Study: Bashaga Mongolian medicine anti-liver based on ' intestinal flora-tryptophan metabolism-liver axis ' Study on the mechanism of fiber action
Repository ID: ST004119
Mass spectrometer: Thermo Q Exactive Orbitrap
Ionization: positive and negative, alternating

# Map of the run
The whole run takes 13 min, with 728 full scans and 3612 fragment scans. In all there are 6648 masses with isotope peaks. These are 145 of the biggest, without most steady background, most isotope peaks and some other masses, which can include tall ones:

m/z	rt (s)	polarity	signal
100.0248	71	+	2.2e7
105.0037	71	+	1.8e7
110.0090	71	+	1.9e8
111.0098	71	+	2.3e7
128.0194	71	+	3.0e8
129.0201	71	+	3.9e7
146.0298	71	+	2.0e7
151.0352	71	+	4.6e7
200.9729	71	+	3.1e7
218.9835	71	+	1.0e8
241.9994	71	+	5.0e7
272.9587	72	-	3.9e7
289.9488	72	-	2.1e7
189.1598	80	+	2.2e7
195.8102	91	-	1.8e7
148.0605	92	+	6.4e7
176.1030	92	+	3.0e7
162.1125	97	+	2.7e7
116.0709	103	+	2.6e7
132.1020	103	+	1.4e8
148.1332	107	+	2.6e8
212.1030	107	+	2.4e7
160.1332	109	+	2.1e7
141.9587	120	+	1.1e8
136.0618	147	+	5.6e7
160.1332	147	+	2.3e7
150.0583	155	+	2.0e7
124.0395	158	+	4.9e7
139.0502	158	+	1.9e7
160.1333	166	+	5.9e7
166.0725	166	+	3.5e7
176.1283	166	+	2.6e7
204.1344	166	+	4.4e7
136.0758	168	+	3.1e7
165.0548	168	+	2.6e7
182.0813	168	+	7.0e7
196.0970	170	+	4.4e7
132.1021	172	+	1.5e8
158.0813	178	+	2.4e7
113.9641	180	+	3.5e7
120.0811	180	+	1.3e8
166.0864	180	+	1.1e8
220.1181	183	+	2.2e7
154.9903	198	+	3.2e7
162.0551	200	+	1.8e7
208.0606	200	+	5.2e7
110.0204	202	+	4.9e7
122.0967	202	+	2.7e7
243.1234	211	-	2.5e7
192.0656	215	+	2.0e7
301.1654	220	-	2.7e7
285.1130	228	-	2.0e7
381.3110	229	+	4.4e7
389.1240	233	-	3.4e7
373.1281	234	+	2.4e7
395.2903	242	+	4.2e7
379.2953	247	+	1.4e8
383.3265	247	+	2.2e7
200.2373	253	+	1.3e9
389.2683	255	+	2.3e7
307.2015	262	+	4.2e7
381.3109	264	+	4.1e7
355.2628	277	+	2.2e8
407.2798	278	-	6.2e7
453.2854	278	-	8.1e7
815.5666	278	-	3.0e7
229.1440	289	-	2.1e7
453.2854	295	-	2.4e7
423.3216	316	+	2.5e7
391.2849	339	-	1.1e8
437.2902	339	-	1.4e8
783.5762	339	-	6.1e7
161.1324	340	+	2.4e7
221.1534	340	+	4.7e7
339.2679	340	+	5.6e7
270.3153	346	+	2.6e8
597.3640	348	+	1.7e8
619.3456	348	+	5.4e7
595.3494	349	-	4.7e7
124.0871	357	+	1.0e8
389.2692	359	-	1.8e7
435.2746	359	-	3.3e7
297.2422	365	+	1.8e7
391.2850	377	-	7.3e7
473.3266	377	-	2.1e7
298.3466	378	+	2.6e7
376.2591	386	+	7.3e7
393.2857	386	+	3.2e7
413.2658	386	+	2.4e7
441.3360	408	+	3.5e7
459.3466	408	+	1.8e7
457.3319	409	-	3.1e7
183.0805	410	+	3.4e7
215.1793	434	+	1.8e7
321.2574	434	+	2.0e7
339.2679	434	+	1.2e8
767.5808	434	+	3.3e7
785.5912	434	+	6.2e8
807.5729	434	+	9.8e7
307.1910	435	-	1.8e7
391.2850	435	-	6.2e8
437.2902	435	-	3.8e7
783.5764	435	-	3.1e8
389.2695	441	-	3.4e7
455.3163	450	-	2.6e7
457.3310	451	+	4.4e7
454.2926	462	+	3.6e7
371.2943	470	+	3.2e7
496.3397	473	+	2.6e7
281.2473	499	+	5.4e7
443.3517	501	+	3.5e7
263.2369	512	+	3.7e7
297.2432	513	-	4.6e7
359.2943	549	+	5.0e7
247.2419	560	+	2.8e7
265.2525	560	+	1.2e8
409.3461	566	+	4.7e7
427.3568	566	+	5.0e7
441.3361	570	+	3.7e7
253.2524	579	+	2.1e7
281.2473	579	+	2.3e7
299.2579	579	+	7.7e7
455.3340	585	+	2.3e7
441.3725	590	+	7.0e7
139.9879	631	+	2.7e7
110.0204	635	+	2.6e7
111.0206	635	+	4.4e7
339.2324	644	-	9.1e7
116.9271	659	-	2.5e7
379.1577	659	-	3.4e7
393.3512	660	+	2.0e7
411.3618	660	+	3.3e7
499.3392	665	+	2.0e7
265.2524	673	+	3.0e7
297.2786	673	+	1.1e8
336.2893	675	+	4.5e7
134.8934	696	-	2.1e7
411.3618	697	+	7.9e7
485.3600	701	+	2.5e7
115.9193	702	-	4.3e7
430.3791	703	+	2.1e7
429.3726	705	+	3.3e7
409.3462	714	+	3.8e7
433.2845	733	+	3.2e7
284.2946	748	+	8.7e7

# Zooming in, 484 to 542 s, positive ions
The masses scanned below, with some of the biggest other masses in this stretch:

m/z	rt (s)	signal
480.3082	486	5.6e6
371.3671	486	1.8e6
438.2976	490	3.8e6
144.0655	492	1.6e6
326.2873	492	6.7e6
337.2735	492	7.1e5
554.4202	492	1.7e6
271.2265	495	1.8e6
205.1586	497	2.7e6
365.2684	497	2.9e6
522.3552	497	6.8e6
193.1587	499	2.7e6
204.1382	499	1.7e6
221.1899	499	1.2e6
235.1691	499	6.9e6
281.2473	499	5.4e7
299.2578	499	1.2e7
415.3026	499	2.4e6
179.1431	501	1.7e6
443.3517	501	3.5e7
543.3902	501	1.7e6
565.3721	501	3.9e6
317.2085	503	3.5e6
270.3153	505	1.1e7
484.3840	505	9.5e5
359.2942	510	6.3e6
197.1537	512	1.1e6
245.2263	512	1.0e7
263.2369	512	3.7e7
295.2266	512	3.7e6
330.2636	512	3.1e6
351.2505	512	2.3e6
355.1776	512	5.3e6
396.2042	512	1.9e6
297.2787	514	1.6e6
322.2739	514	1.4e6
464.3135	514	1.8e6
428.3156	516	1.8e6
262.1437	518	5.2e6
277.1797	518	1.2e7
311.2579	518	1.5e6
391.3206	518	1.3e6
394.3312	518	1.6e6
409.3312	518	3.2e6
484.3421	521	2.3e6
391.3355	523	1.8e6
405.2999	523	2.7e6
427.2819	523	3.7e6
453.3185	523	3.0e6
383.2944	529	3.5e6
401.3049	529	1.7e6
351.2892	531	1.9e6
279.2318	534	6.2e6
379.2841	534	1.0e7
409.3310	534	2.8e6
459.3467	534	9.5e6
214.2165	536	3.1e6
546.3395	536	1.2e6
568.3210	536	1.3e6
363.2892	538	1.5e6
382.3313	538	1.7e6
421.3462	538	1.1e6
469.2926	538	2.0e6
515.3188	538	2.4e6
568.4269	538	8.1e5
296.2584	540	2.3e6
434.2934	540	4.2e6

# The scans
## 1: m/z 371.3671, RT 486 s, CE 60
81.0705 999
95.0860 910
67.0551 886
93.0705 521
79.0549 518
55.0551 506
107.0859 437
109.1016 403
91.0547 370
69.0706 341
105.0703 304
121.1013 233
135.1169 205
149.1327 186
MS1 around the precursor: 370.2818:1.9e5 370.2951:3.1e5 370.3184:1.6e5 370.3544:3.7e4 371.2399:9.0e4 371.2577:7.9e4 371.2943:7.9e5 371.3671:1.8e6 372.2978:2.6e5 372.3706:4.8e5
Ion formula C27H47+; adduct and structure open. Confidence 0.90.
Peak assignments: m/z 149.1327 C11H17+ | m/z 135.1169 C10H15+ | m/z 121.1013 C9H13+ | m/z 109.1016 C8H13+ | m/z 107.0859 C8H11+ | m/z 105.0703 C8H9+ | m/z 95.0860 C7H11+ | m/z 93.0705 C7H9+ | m/z 91.0547 C7H7+ | m/z 81.0705 C6H9+ | m/z 79.0549 C6H7+ | m/z 69.0706 C5H9+ | m/z 67.0551 C5H7+ | m/z 55.0551 C4H7+

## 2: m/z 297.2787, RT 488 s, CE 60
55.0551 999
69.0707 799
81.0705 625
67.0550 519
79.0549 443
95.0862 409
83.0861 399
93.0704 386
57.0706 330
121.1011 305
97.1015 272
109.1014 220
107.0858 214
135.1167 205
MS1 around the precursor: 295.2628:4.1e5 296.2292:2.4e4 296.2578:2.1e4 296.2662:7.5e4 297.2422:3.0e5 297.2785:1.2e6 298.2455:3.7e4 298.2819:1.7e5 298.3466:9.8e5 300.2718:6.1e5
C19H37O2+; most likely C19H36O2 as [M+H]+. No structure assigned. Confidence 0.72.
Peak assignments: m/z 135.1167 C10H15+ | m/z 121.1011 C9H13+ | m/z 109.1014 C8H13+ | m/z 107.0858 C8H11+ | m/z 97.1015 C7H13+ | m/z 95.0862 C7H11+ | m/z 93.0704 C7H9+ | m/z 83.0861 C6H11+ | m/z 81.0705 C6H9+ | m/z 79.0549 C6H7+ | m/z 69.0707 C5H9+ | m/z 67.0550 C5H7+ | m/z 57.0706 C4H9+ | m/z 55.0551 C4H7+

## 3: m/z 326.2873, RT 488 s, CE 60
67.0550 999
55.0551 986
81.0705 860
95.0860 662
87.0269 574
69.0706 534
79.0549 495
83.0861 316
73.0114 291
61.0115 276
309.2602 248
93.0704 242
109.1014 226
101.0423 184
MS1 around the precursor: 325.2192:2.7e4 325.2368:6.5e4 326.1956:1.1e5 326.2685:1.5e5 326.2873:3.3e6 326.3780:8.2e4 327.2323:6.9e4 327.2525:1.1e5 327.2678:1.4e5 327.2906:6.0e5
C20H40NS+; most likely C20H39NS as [M+H]+. No structure assigned. Confidence 0.95.
Possible structures for C20H39NS [M+H]+ (probability): 0.16 CCCCCCCCC=CCCCCCCCC1NCCS1 (in silico) | 0.84 something else
Peak assignments: m/z 109.1014 C8H13+ | m/z 101.0423 C5H9S+ | m/z 95.0860 C7H11+ | m/z 93.0704 C7H9+ | m/z 87.0269 C4H7S+ | m/z 83.0861 C6H11+ | m/z 81.0705 C6H9+ | m/z 79.0549 C6H7+ | m/z 73.0114 C3H5S+ | m/z 69.0706 C5H9+ | m/z 67.0550 C5H7+ | m/z 61.0115 C2H5S+ | m/z 55.0551 C4H7+

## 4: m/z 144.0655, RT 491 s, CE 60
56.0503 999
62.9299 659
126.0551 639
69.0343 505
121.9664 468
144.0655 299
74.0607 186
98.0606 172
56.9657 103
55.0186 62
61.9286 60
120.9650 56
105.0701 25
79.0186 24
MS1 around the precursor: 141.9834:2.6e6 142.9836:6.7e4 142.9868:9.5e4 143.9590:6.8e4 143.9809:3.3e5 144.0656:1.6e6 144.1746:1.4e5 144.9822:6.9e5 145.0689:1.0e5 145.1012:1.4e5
Ion formula C6H10NO3+; adduct and structure open. Confidence 0.97.
Peak assignments: m/z 144.0655 C6H10NO3+ precursor | m/z 126.0551 C6H8NO2+ (loss of H2O) | m/z 98.0606 C5H8NO+ (loss of CH2O2) | m/z 74.0607 C3H8NO+ (loss of C3H2O2) | m/z 69.0343 C4H5O+ (loss of C2H5NO2) | m/z 56.0503 C3H6N+ (loss of C3H4O3) | m/z 55.0186 C3H3O+ (loss of C3H7NO2)

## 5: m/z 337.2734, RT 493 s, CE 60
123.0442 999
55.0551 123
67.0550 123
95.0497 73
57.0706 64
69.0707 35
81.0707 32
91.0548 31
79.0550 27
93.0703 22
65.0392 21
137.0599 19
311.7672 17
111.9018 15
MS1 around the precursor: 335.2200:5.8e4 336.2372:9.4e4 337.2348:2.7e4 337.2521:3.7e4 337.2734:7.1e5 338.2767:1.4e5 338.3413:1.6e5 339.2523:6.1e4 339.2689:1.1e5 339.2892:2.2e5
C21H37O3+; most likely C21H36O3 as [M+H]+. No structure assigned. Confidence 0.98.
Peak assignments: m/z 123.0442 C7H7O2+ | m/z 95.0497 C6H7O+ | m/z 67.0550 C5H7+ | m/z 57.0706 C4H9+ | m/z 55.0551 C4H7+

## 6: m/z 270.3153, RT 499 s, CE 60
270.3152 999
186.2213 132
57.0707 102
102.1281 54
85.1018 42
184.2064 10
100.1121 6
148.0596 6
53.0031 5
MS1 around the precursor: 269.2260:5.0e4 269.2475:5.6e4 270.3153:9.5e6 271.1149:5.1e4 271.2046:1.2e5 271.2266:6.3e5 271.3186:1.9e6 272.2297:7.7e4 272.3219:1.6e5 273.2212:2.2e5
Ion formula C18H40N+; adduct and structure open. Confidence 1.00. Class: Organonitrogen compounds.
Peak assignments: m/z 270.3152 C18H40N+ precursor | m/z 184.2064 C12H26N+ (loss of C6H14) | m/z 102.1281 C6H16N+ | m/z 100.1121 C6H14N+ | m/z 85.1018 C6H13+ | m/z 57.0707 C4H9+

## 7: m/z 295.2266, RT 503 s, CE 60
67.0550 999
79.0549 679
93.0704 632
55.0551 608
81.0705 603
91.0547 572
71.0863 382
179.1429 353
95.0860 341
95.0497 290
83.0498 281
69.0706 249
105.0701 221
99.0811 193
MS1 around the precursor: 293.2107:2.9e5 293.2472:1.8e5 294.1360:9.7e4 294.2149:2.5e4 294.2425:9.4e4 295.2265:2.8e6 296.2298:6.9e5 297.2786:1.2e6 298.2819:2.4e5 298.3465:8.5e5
C18H31O3+; most likely C18H30O3 as [M+H]+. No structure assigned. Confidence 0.74.
Peak assignments: m/z 179.1429 C12H19O+ | m/z 105.0701 C8H9+ | m/z 99.0811 C6H11O+ | m/z 95.0860 C7H11+ | m/z 95.0497 C6H7O+ | m/z 93.0704 C7H9+ | m/z 91.0547 C7H7+ | m/z 83.0498 C5H7O+ | m/z 81.0705 C6H9+ | m/z 79.0549 C6H7+ | m/z 71.0863 C5H11+ | m/z 69.0706 C5H9+ | m/z 67.0550 C5H7+ | m/z 55.0551 C4H7+

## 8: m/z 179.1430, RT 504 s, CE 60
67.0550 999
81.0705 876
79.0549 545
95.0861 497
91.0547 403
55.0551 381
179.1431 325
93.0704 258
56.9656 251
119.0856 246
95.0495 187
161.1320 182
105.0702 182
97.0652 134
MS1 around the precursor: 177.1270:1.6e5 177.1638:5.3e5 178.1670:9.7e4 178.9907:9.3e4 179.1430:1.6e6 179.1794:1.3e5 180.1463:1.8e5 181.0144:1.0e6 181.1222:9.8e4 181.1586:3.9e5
Ion formula C12H19O+; adduct and structure open. Confidence 0.99.
Peak assignments: m/z 179.1431 C12H19O+ precursor | m/z 119.0856 C9H11+ (loss of C3H8O) | m/z 105.0702 C8H9+ (loss of C4H10O) | m/z 97.0652 C6H9O+ (loss of C6H10) | m/z 95.0861 C7H11+ (loss of C5H8O) | m/z 95.0495 C6H7O+ (loss of C6H12) | m/z 93.0704 C7H9+ (loss of C5H10O) | m/z 91.0547 C7H7+ (loss of C5H12O) | m/z 81.0705 C6H9+ (loss of C6H10O) | m/z 79.0549 C6H7+ | m/z 67.0550 C5H7+ | m/z 55.0551 C4H7+

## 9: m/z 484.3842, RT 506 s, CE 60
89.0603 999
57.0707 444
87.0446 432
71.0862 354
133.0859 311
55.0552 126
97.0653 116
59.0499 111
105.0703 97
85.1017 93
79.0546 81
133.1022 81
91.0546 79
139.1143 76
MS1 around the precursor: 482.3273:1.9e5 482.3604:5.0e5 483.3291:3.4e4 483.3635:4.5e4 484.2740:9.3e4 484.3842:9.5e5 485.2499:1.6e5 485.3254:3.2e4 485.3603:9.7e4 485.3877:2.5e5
[M+NH4]+ of C24H50O8; a weak lead is CCCCCCCCCCOCCOCCOCCOCCOCCOCCOCCO or something close to it. Confidence 0.62. Class: Organooxygen compounds.
Peak assignments: m/z 133.1022 C10H13+ | m/z 133.0859 C6H13O3+ | m/z 105.0703 C8H9+ | m/z 97.0653 C6H9O+ | m/z 91.0546 C7H7+ | m/z 89.0603 C4H9O2+ | m/z 87.0446 C4H7O2+ | m/z 85.1017 C6H13+ | m/z 79.0546 C6H7+ | m/z 71.0862 C5H11+ | m/z 59.0499 C3H7O+ | m/z 57.0707 C4H9+ | m/z 55.0552 C4H7+

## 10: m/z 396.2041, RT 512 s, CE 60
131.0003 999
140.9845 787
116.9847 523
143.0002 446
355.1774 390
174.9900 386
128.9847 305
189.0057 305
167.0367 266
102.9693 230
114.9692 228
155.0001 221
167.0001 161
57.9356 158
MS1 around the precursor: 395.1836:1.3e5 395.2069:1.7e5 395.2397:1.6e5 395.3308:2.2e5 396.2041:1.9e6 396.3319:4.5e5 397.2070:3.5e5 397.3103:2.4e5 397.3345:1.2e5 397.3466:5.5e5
Not annotated.

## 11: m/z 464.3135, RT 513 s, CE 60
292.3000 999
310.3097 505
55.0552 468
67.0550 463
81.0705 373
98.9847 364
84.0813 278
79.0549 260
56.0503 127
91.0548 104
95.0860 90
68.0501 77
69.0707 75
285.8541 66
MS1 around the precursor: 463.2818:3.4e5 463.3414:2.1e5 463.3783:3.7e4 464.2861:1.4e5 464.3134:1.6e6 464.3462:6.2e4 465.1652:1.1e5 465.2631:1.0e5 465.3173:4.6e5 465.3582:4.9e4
Best ion formula, uncertain: C23H47NO6P+. Confidence 0.77.
Peak assignments: m/z 98.9847 H4O4P+ | m/z 95.0860 C7H11+ | m/z 91.0548 C7H7+ | m/z 84.0813 C5H10N+ | m/z 81.0705 C6H9+ | m/z 79.0549 C6H7+ | m/z 69.0707 C5H9+ | m/z 68.0501 C4H6N+ | m/z 67.0550 C5H7+ | m/z 56.0503 C3H6N+ | m/z 55.0552 C4H7+

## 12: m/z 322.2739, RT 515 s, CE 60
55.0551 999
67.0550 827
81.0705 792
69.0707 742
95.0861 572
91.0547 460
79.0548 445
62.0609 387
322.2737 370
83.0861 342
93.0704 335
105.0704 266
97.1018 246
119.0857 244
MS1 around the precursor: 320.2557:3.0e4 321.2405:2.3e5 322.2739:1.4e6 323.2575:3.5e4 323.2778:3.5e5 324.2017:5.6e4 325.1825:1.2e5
Ion formula C20H36NO2+; adduct and structure open. Confidence 0.97.
Peak assignments: m/z 322.2737 C20H36NO2+ precursor | m/z 119.0857 C9H11+ | m/z 105.0704 C8H9+ | m/z 97.1018 C7H13+ | m/z 95.0861 C7H11+ | m/z 93.0704 C7H9+ | m/z 91.0547 C7H7+ | m/z 83.0861 C6H11+ | m/z 81.0705 C6H9+ | m/z 79.0548 C6H7+ | m/z 69.0707 C5H9+ | m/z 67.0550 C5H7+ | m/z 62.0609 C2H8NO+ | m/z 55.0551 C4H7+

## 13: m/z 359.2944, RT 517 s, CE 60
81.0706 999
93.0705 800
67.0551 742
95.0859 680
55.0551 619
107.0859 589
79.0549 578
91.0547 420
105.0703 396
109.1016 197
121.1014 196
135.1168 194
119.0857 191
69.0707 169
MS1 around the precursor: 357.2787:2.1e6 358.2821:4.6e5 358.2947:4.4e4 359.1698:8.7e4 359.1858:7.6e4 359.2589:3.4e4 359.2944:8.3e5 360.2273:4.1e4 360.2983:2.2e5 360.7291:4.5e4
Fragments with one fitting formula: 121.1014 C9H13+, 119.0857 C9H11+, 109.1016 C8H13+, 107.0859 C8H11+, 105.0703 C8H9+, 95.0859 C7H11+, 93.0705 C7H9+, 91.0547 C7H7+, 81.0706 C6H9+, 79.0549 C6H7+.

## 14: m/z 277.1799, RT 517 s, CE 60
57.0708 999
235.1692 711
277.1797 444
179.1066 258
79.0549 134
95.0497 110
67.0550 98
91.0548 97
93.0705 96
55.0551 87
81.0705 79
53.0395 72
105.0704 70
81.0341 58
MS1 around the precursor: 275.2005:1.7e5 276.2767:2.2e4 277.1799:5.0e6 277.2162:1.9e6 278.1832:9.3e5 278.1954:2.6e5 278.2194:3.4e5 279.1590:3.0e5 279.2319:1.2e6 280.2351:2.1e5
Ion formula C17H25O3+; adduct and structure open. Confidence 1.00.
Peak assignments: m/z 277.1797 C17H25O3+ precursor | m/z 179.1066 C11H15O2+ (loss of C6H10O) | m/z 105.0704 C8H9+ | m/z 95.0497 C6H7O+ | m/z 93.0705 C7H9+ | m/z 91.0548 C7H7+ | m/z 81.0705 C6H9+ | m/z 81.0341 C5H5O+ | m/z 79.0549 C6H7+ | m/z 67.0550 C5H7+ | m/z 57.0708 C4H9+ | m/z 55.0551 C4H7+ | m/z 53.0395 C4H5+

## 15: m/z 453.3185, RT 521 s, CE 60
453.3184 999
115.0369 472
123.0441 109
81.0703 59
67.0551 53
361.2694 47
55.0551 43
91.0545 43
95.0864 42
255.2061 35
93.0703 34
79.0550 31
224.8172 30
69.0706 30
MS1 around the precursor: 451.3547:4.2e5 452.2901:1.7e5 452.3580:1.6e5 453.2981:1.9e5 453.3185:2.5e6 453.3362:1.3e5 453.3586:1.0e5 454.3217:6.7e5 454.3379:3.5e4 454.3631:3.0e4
C24H46NaO6+; most likely C24H46O6 as [M+Na]+. No structure assigned. Confidence 0.74.
Peak assignments: m/z 453.3184 C24H46NaO6+ precursor | m/z 123.0441 C7H7O2+ | m/z 115.0369 C3H8NaO3+ | m/z 95.0864 C7H11+ | m/z 93.0703 C7H9+ | m/z 91.0545 C7H7+ | m/z 81.0703 C6H9+ | m/z 79.0550 C6H7+ | m/z 69.0706 C5H9+ | m/z 67.0551 C5H7+ | m/z 55.0551 C4H7+

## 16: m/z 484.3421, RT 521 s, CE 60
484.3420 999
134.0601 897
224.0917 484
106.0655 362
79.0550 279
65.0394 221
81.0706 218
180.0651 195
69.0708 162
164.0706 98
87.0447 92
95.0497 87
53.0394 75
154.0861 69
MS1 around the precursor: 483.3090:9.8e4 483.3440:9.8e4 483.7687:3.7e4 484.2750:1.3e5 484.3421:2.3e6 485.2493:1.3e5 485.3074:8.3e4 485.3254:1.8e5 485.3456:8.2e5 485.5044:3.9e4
Best ion formula, uncertain: C30H46NO4+. Confidence 0.83.
Peak assignments: m/z 484.3420 C30H46NO4+ precursor | m/z 224.0917 C11H14NO4+ | m/z 164.0706 C9H10NO2+ | m/z 154.0861 C8H12NO2+ | m/z 134.0601 C8H8NO+ | m/z 106.0655 C7H8N+ | m/z 95.0497 C6H7O+ | m/z 87.0447 C4H7O2+ | m/z 81.0706 C6H9+ | m/z 79.0550 C6H7+ | m/z 69.0708 C5H9+ | m/z 65.0394 C5H5+ | m/z 53.0394 C4H5+

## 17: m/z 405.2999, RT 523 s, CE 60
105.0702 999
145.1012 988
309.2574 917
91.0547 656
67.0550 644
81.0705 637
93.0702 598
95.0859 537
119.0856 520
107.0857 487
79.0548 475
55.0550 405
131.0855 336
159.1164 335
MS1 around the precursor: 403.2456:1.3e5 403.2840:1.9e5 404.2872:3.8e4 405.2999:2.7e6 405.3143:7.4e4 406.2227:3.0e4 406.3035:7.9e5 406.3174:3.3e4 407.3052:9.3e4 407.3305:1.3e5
[M+H]+ of C25H40O4; a weak lead is methyl (3alpha)-3-hydroxy-12-oxocholan-24-oate, COC(=O)CCC(C)C1CCC2C3CCC4CC(O)CCC4(C)C3CC(=O)C12C or something close to it. Confidence 0.58.
Possible structures for C25H40O4 [M+H]+ (probability): 0.18 methyl (3alpha)-3-hydroxy-12-oxocholan-24-oate, COC(=O)CCC(C)C1CCC2C3CCC4CC(O)CCC4(C)C3CC(=O)C12C | 0.82 something else
Peak assignments: m/z 145.1012 C11H13+ | m/z 131.0855 C10H11+ | m/z 119.0856 C9H11+ | m/z 107.0857 C8H11+ | m/z 105.0702 C8H9+ | m/z 95.0859 C7H11+ | m/z 93.0702 C7H9+ | m/z 91.0547 C7H7+ | m/z 81.0705 C6H9+ | m/z 79.0548 C6H7+ | m/z 67.0550 C5H7+ | m/z 55.0550 C4H7+

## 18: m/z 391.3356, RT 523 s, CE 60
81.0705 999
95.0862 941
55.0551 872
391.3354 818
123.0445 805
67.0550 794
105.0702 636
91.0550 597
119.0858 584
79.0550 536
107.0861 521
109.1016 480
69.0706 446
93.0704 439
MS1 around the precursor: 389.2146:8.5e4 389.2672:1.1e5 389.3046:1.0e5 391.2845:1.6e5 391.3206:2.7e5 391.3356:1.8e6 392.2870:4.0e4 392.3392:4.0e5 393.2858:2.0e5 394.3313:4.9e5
Best ion formula, uncertain: C29H43+. Confidence 0.68.
Peak assignments: m/z 391.3354 C29H43+ precursor | m/z 119.0858 C9H11+ | m/z 109.1016 C8H13+ | m/z 107.0861 C8H11+ | m/z 105.0702 C8H9+ | m/z 95.0862 C7H11+ | m/z 93.0704 C7H9+ | m/z 91.0550 C7H7+ | m/z 81.0705 C6H9+ | m/z 79.0550 C6H7+ | m/z 69.0706 C5H9+ | m/z 67.0550 C5H7+ | m/z 55.0551 C4H7+

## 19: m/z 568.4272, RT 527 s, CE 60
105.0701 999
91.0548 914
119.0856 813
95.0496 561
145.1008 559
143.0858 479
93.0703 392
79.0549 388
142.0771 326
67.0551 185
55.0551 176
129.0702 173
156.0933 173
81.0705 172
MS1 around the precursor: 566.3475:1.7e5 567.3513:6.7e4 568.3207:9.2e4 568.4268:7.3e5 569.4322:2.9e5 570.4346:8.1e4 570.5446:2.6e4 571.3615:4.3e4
Fragments with one fitting formula: 143.0858 C11H11+, 129.0702 C10H9+, 119.0856 C9H11+, 105.0701 C8H9+, 95.0496 C6H7O+, 93.0703 C7H9+, 91.0548 C7H7+, 81.0705 C6H9+, 79.0549 C6H7+.

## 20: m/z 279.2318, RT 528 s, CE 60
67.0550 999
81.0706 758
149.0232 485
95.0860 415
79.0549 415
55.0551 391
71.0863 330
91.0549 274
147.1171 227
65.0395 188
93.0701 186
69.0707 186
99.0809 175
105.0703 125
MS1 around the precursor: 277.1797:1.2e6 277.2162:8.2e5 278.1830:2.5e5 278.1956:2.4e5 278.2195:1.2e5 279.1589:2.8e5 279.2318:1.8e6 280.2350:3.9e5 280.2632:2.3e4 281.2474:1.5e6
Tentatively the lipid FA 18:2;O (C18H32O3, [M+H-H2O]+). Confidence 0.53.
Peak assignments: m/z 147.1171 C11H15+ | m/z 105.0703 C8H9+ | m/z 99.0809 C6H11O+ | m/z 95.0860 C7H11+ | m/z 93.0701 C7H9+ | m/z 91.0549 C7H7+ | m/z 81.0706 C6H9+ | m/z 79.0549 C6H7+ | m/z 71.0863 C5H11+ | m/z 69.0707 C5H9+ | m/z 67.0550 C5H7+ | m/z 65.0395 C5H5+ | m/z 55.0551 C4H7+

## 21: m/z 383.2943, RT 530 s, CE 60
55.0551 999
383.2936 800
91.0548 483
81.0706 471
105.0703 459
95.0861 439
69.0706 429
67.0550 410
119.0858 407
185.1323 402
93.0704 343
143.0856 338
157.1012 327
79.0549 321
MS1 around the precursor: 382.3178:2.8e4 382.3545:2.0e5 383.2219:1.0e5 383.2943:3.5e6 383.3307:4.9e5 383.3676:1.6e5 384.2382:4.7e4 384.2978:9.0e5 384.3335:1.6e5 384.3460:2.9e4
Fragments with one fitting formula: 119.0858 C9H11+, 105.0703 C8H9+, 95.0861 C7H11+, 93.0704 C7H9+, 91.0548 C7H7+, 81.0706 C6H9+, 79.0549 C6H7+, 69.0706 C5H9+.

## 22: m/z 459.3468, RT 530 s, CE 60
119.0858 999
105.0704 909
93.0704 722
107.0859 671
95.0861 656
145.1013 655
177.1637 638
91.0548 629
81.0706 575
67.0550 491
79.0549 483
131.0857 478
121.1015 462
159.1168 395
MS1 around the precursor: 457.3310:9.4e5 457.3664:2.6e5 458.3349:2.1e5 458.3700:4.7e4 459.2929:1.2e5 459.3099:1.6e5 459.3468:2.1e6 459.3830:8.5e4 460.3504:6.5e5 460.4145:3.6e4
C29H47O4+; most likely C29H46O4 as [M+H]+. No structure assigned. Confidence 0.89.
Peak assignments: m/z 177.1637 C13H21+ | m/z 159.1168 C12H15+ | m/z 145.1013 C11H13+ | m/z 131.0857 C10H11+ | m/z 121.1015 C9H13+ | m/z 119.0858 C9H11+ | m/z 107.0859 C8H11+ | m/z 105.0704 C8H9+ | m/z 95.0861 C7H11+ | m/z 93.0704 C7H9+ | m/z 91.0548 C7H7+ | m/z 81.0706 C6H9+ | m/z 79.0549 C6H7+ | m/z 67.0550 C5H7+

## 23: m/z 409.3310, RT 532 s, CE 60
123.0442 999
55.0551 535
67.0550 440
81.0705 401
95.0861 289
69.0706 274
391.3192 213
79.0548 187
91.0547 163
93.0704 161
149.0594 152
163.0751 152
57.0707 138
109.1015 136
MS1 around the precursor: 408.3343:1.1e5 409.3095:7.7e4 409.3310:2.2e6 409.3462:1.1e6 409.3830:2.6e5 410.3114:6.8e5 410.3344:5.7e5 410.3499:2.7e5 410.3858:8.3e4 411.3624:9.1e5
C25H45O4+; most likely C25H44O4 as [M+H]+. No structure assigned. Confidence 0.99.
Peak assignments: m/z 163.0751 C10H11O2+ | m/z 149.0594 C9H9O2+ | m/z 123.0442 C7H7O2+ | m/z 109.1015 C8H13+ | m/z 95.0861 C7H11+ | m/z 93.0704 C7H9+ | m/z 91.0547 C7H7+ | m/z 81.0705 C6H9+ | m/z 79.0548 C6H7+ | m/z 69.0706 C5H9+ | m/z 67.0550 C5H7+ | m/z 57.0707 C4H9+ | m/z 55.0551 C4H7+

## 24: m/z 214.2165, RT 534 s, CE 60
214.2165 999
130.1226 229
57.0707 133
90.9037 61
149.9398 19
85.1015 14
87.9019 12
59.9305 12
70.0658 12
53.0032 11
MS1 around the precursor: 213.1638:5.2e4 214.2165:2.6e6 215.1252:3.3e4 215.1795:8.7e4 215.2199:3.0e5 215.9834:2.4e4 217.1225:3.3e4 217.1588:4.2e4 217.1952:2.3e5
C13H28NO+; most likely C13H27NO as [M+H]+. No structure assigned. Confidence 1.00.
Possible structures for C13H27NO [M+H]+ (probability): 0.14 N-hexylheptanamide, CCCCCCNC(=O)CCCCCC | 0.86 something else
Peak assignments: m/z 214.2165 C13H28NO+ precursor | m/z 130.1226 C7H16NO+ (loss of C6H12) | m/z 85.1015 C6H13+ | m/z 70.0658 C4H8N+ | m/z 57.0707 C4H9+

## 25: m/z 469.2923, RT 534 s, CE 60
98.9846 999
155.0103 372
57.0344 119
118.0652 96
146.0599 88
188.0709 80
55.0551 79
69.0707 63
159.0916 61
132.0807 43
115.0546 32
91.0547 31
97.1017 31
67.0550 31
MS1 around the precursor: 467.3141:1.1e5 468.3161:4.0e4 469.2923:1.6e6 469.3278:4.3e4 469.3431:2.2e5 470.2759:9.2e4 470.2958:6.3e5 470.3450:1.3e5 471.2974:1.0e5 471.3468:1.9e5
Likely the lipid LPG O-16:1 (C22H45O8P, [M+H]+). Confidence 0.89.
Peak assignments: m/z 155.0103 C3H8O5P+ | m/z 98.9846 H4O4P+ | m/z 69.0707 C5H9+ | m/z 57.0344 C3H5O+ | m/z 55.0551 C4H7+

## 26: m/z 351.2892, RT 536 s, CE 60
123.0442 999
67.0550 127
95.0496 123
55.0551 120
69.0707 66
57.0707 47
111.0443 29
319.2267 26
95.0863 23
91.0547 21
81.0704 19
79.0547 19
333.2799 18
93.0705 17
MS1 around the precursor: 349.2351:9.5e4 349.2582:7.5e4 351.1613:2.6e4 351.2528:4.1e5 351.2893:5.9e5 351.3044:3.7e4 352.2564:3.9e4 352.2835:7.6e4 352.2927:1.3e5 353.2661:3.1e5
C22H39O3+; most likely C22H38O3 as [M+H]+. No structure assigned. Confidence 0.97. Class: Fatty Acyls.
Possible structures for C22H38O3 [M+H]+ (probability): 0.19 5-(15-hydroxyhexadecyl)benzene-1,3-diol, CC(O)CCCCCCCCCCCCCCc1cc(O)cc(O)c1 | 0.10 CCCCCCCCCCCCCCC(O)Cc1cc(O)cc(O)c1 (in silico) | 0.71 something else
Peak assignments: m/z 123.0442 C7H7O2+ | m/z 95.0496 C6H7O+ | m/z 69.0707 C5H9+ | m/z 67.0550 C5H7+ | m/z 57.0707 C4H9+ | m/z 55.0551 C4H7+

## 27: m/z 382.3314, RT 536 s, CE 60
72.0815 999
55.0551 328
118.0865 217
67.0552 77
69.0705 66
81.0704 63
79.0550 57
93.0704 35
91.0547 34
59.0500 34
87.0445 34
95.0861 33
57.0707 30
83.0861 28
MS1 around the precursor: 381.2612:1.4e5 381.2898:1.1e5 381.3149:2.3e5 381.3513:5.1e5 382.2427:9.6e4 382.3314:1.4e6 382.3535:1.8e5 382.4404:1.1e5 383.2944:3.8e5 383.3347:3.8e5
Likely the lipid FA 18:1 amide of valine (C23H43NO3, [M+H]+). Confidence 0.84.
Peak assignments: m/z 118.0865 C5H12NO2+ | m/z 81.0704 C6H9+ | m/z 79.0550 C6H7+ | m/z 72.0815 C4H10N+ | m/z 69.0705 C5H9+ | m/z 67.0552 C5H7+ | m/z 55.0551 C4H7+

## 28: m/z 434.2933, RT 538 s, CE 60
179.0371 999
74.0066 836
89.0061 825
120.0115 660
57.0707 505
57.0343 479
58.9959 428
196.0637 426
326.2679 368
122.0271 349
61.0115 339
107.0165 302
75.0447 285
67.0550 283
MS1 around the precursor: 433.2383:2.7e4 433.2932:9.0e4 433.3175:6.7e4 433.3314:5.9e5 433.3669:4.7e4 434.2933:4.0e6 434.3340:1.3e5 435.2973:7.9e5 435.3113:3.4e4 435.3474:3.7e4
Best ion formula, uncertain: C22H44NO5S+. Confidence 0.89.
Peak assignments: m/z 196.0637 C6H14NO4S+ | m/z 122.0271 C3H8NO2S+ | m/z 120.0115 C3H6NO2S+ | m/z 107.0165 C3H7O2S+ | m/z 89.0061 C3H5OS+ | m/z 75.0447 C3H7O2+ | m/z 74.0066 C2H4NS+ | m/z 67.0550 C5H7+ | m/z 61.0115 C2H5S+ | m/z 58.9959 C2H3S+ | m/z 57.0707 C4H9+ | m/z 57.0343 C3H5O+

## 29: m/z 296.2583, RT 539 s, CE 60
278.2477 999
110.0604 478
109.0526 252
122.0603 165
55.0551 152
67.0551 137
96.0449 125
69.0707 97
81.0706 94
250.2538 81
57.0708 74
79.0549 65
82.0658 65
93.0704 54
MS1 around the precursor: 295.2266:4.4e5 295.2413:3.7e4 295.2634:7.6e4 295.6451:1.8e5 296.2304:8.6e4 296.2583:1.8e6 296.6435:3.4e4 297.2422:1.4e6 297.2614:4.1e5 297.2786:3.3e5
Ion formula C18H34NO2+; adduct and structure open. Confidence 0.99.
Peak assignments: m/z 250.2538 C17H32N+ (loss of CH2O2) | m/z 122.0603 C7H8NO+ | m/z 110.0604 C6H8NO+ | m/z 109.0526 C6H7NO+• | m/z 96.0449 C5H6NO+ | m/z 93.0704 C7H9+ | m/z 82.0658 C5H8N+ | m/z 81.0706 C6H9+ | m/z 79.0549 C6H7+ | m/z 69.0707 C5H9+ | m/z 67.0551 C5H7+ | m/z 57.0708 C4H9+ | m/z 55.0551 C4H7+

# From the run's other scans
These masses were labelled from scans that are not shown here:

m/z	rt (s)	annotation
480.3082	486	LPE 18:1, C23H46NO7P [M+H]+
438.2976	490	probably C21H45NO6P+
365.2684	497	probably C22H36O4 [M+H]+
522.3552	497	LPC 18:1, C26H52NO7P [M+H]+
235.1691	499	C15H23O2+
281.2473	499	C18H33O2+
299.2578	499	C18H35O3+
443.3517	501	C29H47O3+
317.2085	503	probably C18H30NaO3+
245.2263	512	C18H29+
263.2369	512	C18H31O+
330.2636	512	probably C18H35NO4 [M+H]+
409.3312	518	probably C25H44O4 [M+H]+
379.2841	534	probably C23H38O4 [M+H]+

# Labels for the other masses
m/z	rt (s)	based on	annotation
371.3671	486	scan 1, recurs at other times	C27H47+ (perhaps background, or a peak's tail)
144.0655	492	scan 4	C6H10NO3+
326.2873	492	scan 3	probably C20H39NS [M+H]+
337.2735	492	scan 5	probably C21H36O3 [M+H]+
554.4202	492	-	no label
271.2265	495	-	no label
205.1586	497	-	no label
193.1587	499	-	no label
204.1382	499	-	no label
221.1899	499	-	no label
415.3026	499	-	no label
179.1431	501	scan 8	C12H19O+
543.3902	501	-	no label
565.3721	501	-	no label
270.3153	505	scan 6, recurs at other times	C18H40N+ (perhaps background, or a peak's tail)
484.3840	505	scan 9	tentatively CCCCCCCCCCOCCOCCOCCOCCOCCOCCOCCO or an isomer, C24H50O8 [M+NH4]+, usually a lab contaminant
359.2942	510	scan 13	no label
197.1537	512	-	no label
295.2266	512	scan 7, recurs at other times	probably C18H30O3 [M+H]+ (perhaps background, or a peak's tail)
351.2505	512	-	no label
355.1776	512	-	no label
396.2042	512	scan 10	no label
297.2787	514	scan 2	probably C19H36O2 [M+H]+
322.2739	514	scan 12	C20H36NO2+
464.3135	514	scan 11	tentatively C23H47NO6P+
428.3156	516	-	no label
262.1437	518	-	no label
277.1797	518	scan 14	C17H25O3+
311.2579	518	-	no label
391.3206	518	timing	probably [M+H-H2O]+ of the molecule that gives 409.3312 (C25H44O4)
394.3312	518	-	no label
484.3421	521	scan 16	tentatively C30H46NO4+
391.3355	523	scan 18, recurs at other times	tentatively C29H43+ (perhaps background, or a peak's tail)
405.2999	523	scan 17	tentatively methyl (3alpha)-3-hydroxy-12-oxocholan-24-oate or an isomer, C25H40O4 [M+H]+
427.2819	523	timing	probably [M+Na]+ of the molecule that gives 405.2999 (C25H40O4)
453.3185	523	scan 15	probably C24H46O6 [M+Na]+
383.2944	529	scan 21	no label
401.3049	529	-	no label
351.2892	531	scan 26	probably C22H38O3 [M+H]+
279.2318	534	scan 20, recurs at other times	tentatively FA 18:2;O, C18H32O3 [M+H-H2O]+ (perhaps background, or a peak's tail)
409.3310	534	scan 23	probably C25H44O4 [M+H]+
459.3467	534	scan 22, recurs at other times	probably C29H46O4 [M+H]+ (perhaps background, or a peak's tail)
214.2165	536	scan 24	probably C13H27NO [M+H]+
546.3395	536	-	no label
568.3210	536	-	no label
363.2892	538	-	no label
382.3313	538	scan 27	likely FA 18:1 amide of valine, C23H43NO3 [M+H]+
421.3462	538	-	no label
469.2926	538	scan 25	likely LPG O-16:1, C22H45O8P [M+H]+
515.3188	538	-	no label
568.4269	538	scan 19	no label
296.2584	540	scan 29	C18H34NO2+
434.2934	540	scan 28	tentatively C22H44NO5S+

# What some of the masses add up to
- At 518 s, 2 masses probably come from one molecule, C25H44O4: 409.3312 [M+H]+ and 391.3206 [M+H-H2O]+.
- At 523 s, 2 masses probably come from one molecule, tentatively methyl (3alpha)-3-hydroxy-12-oxocholan-24-oate or an isomer (C25H40O4): 405.2999 [M+H]+ and 427.2819 [M+Na]+.